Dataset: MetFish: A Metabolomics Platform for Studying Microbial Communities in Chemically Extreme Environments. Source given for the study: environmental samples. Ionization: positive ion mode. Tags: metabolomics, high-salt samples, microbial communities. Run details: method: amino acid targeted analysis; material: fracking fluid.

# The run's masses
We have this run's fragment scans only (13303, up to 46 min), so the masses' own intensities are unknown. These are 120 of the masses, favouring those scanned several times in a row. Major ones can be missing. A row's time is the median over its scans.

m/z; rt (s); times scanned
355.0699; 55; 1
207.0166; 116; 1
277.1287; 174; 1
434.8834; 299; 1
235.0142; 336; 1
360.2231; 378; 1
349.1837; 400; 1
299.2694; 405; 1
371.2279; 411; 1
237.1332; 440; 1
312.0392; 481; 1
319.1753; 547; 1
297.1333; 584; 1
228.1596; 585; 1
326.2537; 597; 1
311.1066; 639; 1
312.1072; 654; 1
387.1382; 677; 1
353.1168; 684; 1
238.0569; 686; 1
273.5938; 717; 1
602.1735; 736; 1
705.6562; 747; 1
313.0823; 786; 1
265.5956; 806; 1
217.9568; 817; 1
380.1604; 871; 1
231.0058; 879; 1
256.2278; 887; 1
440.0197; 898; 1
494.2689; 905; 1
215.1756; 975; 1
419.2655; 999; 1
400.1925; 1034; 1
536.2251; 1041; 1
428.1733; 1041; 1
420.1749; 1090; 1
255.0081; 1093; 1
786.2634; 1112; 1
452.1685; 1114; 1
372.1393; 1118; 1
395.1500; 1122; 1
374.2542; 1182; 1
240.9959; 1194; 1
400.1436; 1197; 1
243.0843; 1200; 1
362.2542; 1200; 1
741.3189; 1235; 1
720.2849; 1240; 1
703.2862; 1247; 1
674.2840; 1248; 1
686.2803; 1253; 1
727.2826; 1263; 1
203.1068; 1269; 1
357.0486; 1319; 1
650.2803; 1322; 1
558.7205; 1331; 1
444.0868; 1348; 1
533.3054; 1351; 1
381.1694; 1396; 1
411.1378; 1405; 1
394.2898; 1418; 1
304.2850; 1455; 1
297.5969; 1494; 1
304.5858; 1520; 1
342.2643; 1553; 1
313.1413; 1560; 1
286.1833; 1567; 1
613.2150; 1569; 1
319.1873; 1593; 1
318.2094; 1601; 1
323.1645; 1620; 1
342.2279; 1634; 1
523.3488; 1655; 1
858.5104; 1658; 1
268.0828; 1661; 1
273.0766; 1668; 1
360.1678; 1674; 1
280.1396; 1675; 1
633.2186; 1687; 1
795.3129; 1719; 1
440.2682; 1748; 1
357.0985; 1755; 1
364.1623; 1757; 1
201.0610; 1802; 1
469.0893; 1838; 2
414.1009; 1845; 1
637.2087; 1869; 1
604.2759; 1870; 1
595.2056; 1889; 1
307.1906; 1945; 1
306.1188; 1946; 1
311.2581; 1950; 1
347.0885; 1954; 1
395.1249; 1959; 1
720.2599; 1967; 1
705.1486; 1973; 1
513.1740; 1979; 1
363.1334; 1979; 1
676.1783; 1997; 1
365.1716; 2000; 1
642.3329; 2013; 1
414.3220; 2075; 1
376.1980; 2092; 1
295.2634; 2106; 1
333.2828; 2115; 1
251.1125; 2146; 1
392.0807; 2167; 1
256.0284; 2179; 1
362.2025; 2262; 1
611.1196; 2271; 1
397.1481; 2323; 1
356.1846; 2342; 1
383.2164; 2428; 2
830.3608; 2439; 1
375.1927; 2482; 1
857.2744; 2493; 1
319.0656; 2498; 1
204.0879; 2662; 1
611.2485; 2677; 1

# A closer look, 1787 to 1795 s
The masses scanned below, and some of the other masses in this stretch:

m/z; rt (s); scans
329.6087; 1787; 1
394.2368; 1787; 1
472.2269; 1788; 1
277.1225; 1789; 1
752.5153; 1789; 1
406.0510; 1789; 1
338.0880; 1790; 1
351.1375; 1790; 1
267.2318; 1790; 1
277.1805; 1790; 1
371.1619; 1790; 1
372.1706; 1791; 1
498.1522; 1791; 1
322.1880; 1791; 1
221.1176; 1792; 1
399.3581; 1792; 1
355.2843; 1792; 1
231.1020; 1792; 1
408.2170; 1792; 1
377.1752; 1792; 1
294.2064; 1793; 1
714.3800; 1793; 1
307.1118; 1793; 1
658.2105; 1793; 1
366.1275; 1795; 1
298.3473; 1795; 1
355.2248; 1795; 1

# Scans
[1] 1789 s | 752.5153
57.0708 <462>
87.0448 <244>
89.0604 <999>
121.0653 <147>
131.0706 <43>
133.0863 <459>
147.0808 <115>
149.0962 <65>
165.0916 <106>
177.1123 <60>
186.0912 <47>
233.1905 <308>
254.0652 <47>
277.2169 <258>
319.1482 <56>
[M+NH4]+ of C38H70O13, probably CC(C)(C)CC(C)(C)c1ccc(OCCOCCOCCOCCOCCOCCOCCOCCOCCOCCOCCOCCO)cc1. Likely class: Benzene and substituted derivatives.
Annotated peaks:
- m/z 57.0708 C4H9+
- m/z 87.0448 C4H7O2+
- m/z 89.0604 C4H9O2+
- m/z 121.0653 C8H9O+
- m/z 131.0706 C6H11O3+
- m/z 133.0863 C6H13O3+
- m/z 147.0808 C10H11O+
- m/z 149.0962 C10H13O+
- m/z 165.0916 C10H13O2+
- m/z 177.1123 C8H17O4+
- m/z 233.1905 C16H25O+
- m/z 277.2169 C18H29O2+
Candidates for C38H70O13 [M+NH4]+, with the chance of each:
- 0.75 CC(C)(C)CC(C)(C)c1ccc(OCCOCCOCCOCCOCCOCCOCCOCCOCCOCCOCCOCCO)cc1
- 0.04 CCCCCCCCc1ccc(OCCOCCOCCOCCOCCOCCOCCOCCOCCOCCOCCOCCO)cc1
- 0.21 none of these

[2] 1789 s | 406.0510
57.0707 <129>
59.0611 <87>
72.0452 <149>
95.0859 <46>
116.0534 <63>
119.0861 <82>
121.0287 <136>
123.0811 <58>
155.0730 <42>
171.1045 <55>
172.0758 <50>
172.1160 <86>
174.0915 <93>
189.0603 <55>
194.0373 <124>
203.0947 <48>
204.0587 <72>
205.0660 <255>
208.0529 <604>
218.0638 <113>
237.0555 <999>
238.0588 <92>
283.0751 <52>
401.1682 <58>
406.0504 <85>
Fragments with one fitting formula: 123.0811 C8H11O+, 119.0861 C9H11+, 72.0452 C3H6NO+, 59.0611 C2H7N2+, 57.0707 C4H9+.

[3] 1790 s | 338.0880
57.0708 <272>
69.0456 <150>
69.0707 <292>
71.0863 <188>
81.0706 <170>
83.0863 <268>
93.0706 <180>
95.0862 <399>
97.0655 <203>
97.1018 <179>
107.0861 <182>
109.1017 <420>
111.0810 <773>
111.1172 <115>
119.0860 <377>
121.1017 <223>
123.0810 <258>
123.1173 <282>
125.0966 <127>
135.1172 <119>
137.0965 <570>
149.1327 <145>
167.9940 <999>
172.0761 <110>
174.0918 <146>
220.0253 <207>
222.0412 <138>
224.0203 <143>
Candidate ion formulas, none certain: C15H16NO8+ 0.85; C16H20NO3S2+ 0.14. Under C15H16NO8+: fragment formulas: 224.0203 C9H6NO6+, 222.0412 C10H8NO5+, 220.0253 C10H6NO5+, 172.0761 C11H10NO+, 137.0965 C9H13O+, 123.0810 C8H11O+, 121.1017 C9H13+, 119.0860 C9H11+, 111.0810 C7H11O+, 107.0861 C8H11+, 97.0655 C6H9O+, 95.0862 C7H11+, 93.0706 C7H9+, 83.0863 C6H11+, 81.0706 C6H9+, 71.0863 C5H11+, 69.0707 C5H9+, 57.0708 C4H9+.

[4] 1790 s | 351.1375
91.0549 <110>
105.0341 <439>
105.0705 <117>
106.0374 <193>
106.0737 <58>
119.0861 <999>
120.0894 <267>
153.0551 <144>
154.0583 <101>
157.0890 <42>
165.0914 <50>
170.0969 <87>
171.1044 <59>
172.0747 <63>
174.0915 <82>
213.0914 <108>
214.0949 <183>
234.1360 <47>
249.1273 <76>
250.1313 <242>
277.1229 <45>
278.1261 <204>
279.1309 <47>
Candidate ion formulas, none certain: C17H23N2O4S+ 0.83. Top candidate: [M+H]+ of C17H22N2O4S. Under C17H23N2O4S+: assigned ions: 165.0914 C10H13O2+, 153.0551 C8H9O3+, 119.0861 C9H11+, 105.0705 C8H9+, 105.0341 C7H5O+, 91.0549 C7H7+.

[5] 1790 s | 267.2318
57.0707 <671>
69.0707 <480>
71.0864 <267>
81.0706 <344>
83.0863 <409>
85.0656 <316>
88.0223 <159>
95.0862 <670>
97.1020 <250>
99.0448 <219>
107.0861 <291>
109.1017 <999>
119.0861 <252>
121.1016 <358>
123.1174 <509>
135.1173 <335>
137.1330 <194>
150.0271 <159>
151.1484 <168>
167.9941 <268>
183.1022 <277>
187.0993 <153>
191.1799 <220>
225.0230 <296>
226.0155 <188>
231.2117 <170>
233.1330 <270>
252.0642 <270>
Ion C17H31O2+, likely [M+H]+ of C17H30O2; structure open.
Annotated peaks:
- m/z 57.0707 C4H9+
- m/z 69.0707 C5H9+
- m/z 71.0864 C5H11+
- m/z 81.0706 C6H9+
- m/z 83.0863 C6H11+
- m/z 85.0656 C5H9O+
- m/z 95.0862 C7H11+
- m/z 97.1020 C7H13+
- m/z 99.0448 C5H7O2+
- m/z 107.0861 C8H11+
- m/z 109.1017 C8H13+
- m/z 119.0861 C9H11+
- m/z 121.1016 C9H13+
- m/z 123.1174 C9H15+
- m/z 135.1173 C10H15+
- m/z 137.1330 C10H17+
- m/z 151.1484 C11H19+
- m/z 191.1799 C14H23+ (C3H8O2 lost)
- m/z 231.2117 C17H27+ (2 H2O lost)

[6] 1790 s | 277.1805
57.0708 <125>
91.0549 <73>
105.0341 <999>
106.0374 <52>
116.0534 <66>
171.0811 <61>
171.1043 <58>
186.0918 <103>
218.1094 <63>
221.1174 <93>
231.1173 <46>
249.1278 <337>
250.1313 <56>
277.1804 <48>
Ion C17H25O3+, likely [M+H]+ of C17H24O3; structure open.
Annotated peaks:
- m/z 57.0708 C4H9+
- m/z 91.0549 C7H7+
- m/z 105.0341 C7H5O+
- m/z 221.1174 C13H17O3+ (C4H8 lost)
- m/z 277.1804 precursor

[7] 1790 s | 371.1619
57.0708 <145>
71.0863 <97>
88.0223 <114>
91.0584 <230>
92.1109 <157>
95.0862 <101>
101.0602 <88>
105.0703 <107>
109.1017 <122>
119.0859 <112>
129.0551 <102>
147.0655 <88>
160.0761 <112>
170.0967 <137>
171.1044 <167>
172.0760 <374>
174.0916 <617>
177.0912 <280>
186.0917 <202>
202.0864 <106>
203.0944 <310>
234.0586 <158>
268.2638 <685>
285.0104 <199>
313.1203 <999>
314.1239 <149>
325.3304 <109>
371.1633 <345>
Fragments with one fitting formula: 129.0551 C6H9O3+, 119.0859 C9H11+, 109.1017 C8H13+, 105.0703 C8H9+, 101.0602 C5H9O2+, 95.0862 C7H11+, 71.0863 C5H11+, 57.0708 C4H9+.

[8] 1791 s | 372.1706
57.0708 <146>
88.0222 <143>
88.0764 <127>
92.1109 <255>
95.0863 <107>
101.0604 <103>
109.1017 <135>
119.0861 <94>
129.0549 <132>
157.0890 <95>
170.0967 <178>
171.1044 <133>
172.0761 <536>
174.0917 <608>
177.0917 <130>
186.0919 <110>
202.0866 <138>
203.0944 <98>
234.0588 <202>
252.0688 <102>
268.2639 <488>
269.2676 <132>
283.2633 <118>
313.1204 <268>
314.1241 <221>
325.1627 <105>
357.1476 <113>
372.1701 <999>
Fragments with one fitting formula: 119.0861 C9H11+, 109.1017 C8H13+, 101.0604 C5H9O2+, 95.0863 C7H11+, 88.0764 C4H10NO+, 57.0708 C4H9+.

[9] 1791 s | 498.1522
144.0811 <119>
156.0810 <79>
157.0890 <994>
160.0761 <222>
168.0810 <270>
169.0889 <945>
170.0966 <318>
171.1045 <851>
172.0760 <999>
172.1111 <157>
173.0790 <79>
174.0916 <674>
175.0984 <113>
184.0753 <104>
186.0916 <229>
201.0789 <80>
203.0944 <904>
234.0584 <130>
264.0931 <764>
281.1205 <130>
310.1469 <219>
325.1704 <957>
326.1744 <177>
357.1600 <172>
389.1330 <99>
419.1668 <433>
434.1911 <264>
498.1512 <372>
Fragments with one fitting formula: 156.0810 C11H10N+, 144.0811 C10H10N+.

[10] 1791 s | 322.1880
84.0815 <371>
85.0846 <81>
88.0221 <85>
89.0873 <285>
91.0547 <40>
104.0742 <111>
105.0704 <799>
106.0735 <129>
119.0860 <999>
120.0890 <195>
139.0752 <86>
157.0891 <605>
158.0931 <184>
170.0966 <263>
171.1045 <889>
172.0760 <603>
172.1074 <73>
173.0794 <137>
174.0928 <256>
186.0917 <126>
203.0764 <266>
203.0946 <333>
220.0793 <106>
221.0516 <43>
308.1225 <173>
Fragments with one fitting formula: 119.0860 C9H11+, 105.0704 C8H9+, 84.0815 C5H10N+. Possible markers: 84.0815 (lysine or pipecolate immonium).

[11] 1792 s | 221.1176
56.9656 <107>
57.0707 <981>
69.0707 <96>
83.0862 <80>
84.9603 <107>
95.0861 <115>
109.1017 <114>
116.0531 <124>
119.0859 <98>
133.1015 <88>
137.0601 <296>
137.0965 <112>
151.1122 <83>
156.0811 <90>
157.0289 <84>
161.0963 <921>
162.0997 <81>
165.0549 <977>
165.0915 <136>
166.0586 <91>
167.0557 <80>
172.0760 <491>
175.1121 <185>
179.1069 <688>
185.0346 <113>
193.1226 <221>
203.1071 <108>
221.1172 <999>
Composition C13H17O3+; not identified further.
Annotated peaks:
- m/z 57.0707 C4H9+
- m/z 69.0707 C5H9+
- m/z 83.0862 C6H11+
- m/z 95.0861 C7H11+
- m/z 109.1017 C8H13+
- m/z 119.0859 C9H11+
- m/z 133.1015 C10H13+ (C3H4O3 lost)
- m/z 137.0601 C8H9O2+ (C5H8O lost)
- m/z 137.0965 C9H13O+ (C4H4O2 lost)
- m/z 151.1122 C10H15O+ (C3H2O2 lost)
- m/z 161.0963 C11H13O+ (C2H4O2 lost)
- m/z 165.0549 C9H9O3+ (C4H8 lost)
- m/z 165.0915 C10H13O2+ (C3H4O lost)
- m/z 175.1121 C12H15O+ (CH2O2 lost)
- m/z 179.1069 C11H15O2+ (C2H2O lost)
- m/z 193.1226 C12H17O2+ (CO lost)
- m/z 203.1071 C13H15O2+ (H2O lost)
- m/z 221.1172 precursor

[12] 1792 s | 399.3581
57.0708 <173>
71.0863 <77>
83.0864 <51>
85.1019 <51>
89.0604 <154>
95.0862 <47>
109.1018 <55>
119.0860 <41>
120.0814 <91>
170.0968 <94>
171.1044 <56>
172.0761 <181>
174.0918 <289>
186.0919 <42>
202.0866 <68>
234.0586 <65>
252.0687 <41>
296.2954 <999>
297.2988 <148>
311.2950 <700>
Ion C23H47N2O3+, likely [M+H]+ of C23H46N2O3; structure open.
Annotated peaks:
- m/z 57.0708 C4H9+
- m/z 71.0863 C5H11+
- m/z 83.0864 C6H11+
- m/z 85.1019 C6H13+
- m/z 95.0862 C7H11+
- m/z 109.1018 C8H13+
- m/z 119.0860 C9H11+
- m/z 120.0814 C8H10N+
- m/z 296.2954 C19H38NO+
- m/z 311.2950 C20H39O2+ (C3H8N2O lost)

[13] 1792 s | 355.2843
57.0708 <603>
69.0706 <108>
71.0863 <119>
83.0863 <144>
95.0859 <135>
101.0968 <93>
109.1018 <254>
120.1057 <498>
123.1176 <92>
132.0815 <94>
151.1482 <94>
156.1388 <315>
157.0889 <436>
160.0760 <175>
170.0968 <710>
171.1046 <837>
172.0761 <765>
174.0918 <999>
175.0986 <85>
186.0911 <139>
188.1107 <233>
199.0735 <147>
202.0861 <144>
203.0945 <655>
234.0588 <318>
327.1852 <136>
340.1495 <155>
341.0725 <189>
Fragments with one fitting formula: 132.0815 C9H10N+, 123.1176 C9H15+, 109.1018 C8H13+, 101.0968 C6H13O+, 95.0859 C7H11+, 83.0863 C6H11+, 71.0863 C5H11+, 69.0706 C5H9+, 57.0708 C4H9+.

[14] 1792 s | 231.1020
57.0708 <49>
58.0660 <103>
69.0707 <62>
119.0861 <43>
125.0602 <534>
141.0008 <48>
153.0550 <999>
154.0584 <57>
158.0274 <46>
Composition C14H15O3+; not identified further.
Annotated peaks:
- m/z 57.0708 C4H9+
- m/z 69.0707 C5H9+
- m/z 119.0861 C9H11+
- m/z 125.0602 C7H9O2+
- m/z 153.0550 C8H9O3+ (C6H6 lost)

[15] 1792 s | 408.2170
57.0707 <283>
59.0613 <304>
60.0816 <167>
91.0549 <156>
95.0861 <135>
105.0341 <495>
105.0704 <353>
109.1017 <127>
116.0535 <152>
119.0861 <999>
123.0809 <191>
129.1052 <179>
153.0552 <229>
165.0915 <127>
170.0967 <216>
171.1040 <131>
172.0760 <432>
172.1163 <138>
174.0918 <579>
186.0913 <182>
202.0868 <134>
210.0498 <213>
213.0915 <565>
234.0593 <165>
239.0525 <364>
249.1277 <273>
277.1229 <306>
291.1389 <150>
Candidate ion formulas, none certain: C25H30NO4+ 0.63. Under C25H30NO4+: assigned product ions: 291.1389 C20H19O2+, 277.1229 C19H17O2+, 249.1277 C18H17O+, 213.0915 C14H13O2+, 202.0868 C12H12NO2+, 172.0760 C11H10NO+, 165.0915 C10H13O2+, 153.0552 C8H9O3+, 123.0809 C8H11O+, 119.0861 C9H11+, 109.1017 C8H13+, 105.0704 C8H9+, 105.0341 C7H5O+, 95.0861 C7H11+, 91.0549 C7H7+, 60.0816 C3H10N+, 57.0707 C4H9+.

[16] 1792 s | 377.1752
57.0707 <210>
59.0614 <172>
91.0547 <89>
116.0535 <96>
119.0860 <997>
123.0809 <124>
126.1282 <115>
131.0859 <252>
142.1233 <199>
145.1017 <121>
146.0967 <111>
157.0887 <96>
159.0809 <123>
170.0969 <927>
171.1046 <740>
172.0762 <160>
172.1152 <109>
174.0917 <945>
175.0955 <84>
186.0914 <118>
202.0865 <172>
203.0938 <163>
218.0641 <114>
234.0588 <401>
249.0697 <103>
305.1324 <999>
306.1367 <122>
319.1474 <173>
Fragments with one fitting formula: 146.0967 C10H12N+, 145.1017 C11H13+, 142.1233 C8H16NO+, 131.0859 C10H11+, 126.1282 C8H16N+, 123.0809 C8H11O+, 119.0860 C9H11+, 91.0547 C7H7+, 59.0614 C2H7N2+, 57.0707 C4H9+.

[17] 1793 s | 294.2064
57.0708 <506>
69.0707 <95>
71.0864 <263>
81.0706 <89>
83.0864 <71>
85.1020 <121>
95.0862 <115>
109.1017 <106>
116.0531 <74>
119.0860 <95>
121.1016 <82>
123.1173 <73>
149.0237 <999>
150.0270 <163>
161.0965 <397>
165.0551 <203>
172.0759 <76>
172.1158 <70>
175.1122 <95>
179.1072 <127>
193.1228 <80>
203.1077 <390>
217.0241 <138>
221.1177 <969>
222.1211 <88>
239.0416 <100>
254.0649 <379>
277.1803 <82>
Ion C17H28NO3+, likely [M+NH4]+ of C17H24O3; structure open.
Annotated peaks:
- m/z 57.0708 C4H9+
- m/z 69.0707 C5H9+
- m/z 71.0864 C5H11+
- m/z 81.0706 C6H9+
- m/z 83.0864 C6H11+
- m/z 85.1020 C6H13+
- m/z 95.0862 C7H11+
- m/z 109.1017 C8H13+
- m/z 119.0860 C9H11+
- m/z 121.1016 C9H13+
- m/z 123.1173 C9H15+
- m/z 149.0237 C8H5O3+
- m/z 161.0965 C11H13O+
- m/z 165.0551 C9H9O3+
- m/z 175.1122 C12H15O+
- m/z 179.1072 C11H15O2+
- m/z 193.1228 C12H17O2+
- m/z 221.1177 C13H17O3+ (C4H11N lost)
- m/z 277.1803 C17H25O3+ (NH3 lost)

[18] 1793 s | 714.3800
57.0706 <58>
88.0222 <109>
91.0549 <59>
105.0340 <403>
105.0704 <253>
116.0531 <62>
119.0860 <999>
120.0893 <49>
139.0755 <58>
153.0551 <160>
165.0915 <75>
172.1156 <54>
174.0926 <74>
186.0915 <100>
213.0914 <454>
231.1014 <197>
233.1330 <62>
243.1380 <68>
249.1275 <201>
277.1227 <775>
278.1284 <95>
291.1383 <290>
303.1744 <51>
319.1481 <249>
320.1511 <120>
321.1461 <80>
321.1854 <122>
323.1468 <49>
Fragments with one fitting formula: 119.0860 C9H11+, 105.0704 C8H9+, 91.0549 C7H7+, 57.0706 C4H9+.

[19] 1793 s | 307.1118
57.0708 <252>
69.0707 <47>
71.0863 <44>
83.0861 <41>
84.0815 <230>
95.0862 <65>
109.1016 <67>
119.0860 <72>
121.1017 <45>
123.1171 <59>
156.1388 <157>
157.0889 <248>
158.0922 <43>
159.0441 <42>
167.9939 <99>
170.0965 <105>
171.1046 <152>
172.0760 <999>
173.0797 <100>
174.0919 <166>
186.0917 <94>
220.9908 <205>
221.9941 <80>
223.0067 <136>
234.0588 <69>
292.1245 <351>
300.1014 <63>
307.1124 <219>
Ion formula probably C15H19N2O3S+.
Annotated peaks:
- m/z 57.0708 C4H9+
- m/z 69.0707 C5H9+
- m/z 71.0863 C5H11+
- m/z 83.0861 C6H11+
- m/z 84.0815 C5H10N+
- m/z 95.0862 C7H11+
- m/z 109.1016 C8H13+
- m/z 119.0860 C9H11+
- m/z 121.1017 C9H13+
- m/z 123.1171 C9H15+
- m/z 157.0889 C11H11N+•
- m/z 159.0441 C10H7O2+
- m/z 172.0760 C11H10NO+
- m/z 186.0917 C12H12NO+
- m/z 234.0588 C12H12NO2S+ (C3H7NO lost)
- m/z 307.1124 precursor

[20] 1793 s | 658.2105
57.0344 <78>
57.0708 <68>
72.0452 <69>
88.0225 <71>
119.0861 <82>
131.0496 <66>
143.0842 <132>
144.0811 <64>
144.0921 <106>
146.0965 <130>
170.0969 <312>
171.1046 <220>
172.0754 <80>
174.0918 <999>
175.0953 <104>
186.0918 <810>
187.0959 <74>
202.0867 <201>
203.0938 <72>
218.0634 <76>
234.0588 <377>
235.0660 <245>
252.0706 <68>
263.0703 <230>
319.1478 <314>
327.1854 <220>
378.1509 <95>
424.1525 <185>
Fragments with one fitting formula: 146.0965 C10H12N+, 144.0811 C10H10N+, 119.0861 C9H11+, 72.0452 C3H6NO+, 57.0708 C4H9+, 57.0344 C3H5O+.

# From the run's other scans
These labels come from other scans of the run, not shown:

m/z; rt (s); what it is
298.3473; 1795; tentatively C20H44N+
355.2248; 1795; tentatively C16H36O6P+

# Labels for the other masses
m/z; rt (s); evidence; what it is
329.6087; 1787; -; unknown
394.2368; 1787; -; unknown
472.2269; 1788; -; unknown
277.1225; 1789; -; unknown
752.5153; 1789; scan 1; likely CC(C)(C)CC(C)(C)c1ccc(OCCOCCOCCOCCOCCOCCOCCOCCOCCOCCOCCOCCO)cc1, C38H70O13 [M+NH4]+, usually a lab contaminant
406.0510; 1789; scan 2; unknown
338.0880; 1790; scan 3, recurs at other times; unknown (perhaps background, or a peak's tail)
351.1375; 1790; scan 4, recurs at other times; unknown (perhaps background, or a peak's tail)
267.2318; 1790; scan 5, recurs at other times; probably C17H30O2 [M+H]+ (perhaps background, or a peak's tail)
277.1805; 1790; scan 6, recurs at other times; probably C17H24O3 [M+H]+ (perhaps background, or a peak's tail)
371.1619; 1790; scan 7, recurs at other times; unknown (perhaps background, or a peak's tail)
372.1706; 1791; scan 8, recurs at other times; unknown (perhaps background, or a peak's tail)
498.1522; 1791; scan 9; unknown
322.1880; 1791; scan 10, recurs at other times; unknown (perhaps background, or a peak's tail)
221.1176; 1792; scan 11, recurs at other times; C13H17O3+ (perhaps background, or a peak's tail)
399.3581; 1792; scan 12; probably C23H46N2O3 [M+H]+
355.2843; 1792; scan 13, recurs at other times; unknown (perhaps background, or a peak's tail)
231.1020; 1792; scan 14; C14H15O3+
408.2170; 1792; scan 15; unknown
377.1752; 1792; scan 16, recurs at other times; unknown (perhaps background, or a peak's tail)
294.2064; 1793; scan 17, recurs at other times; probably C17H24O3 [M+NH4]+ (perhaps background, or a peak's tail)
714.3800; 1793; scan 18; unknown
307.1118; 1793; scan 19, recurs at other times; tentatively C15H19N2O3S+ (perhaps background, or a peak's tail)
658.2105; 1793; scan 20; unknown
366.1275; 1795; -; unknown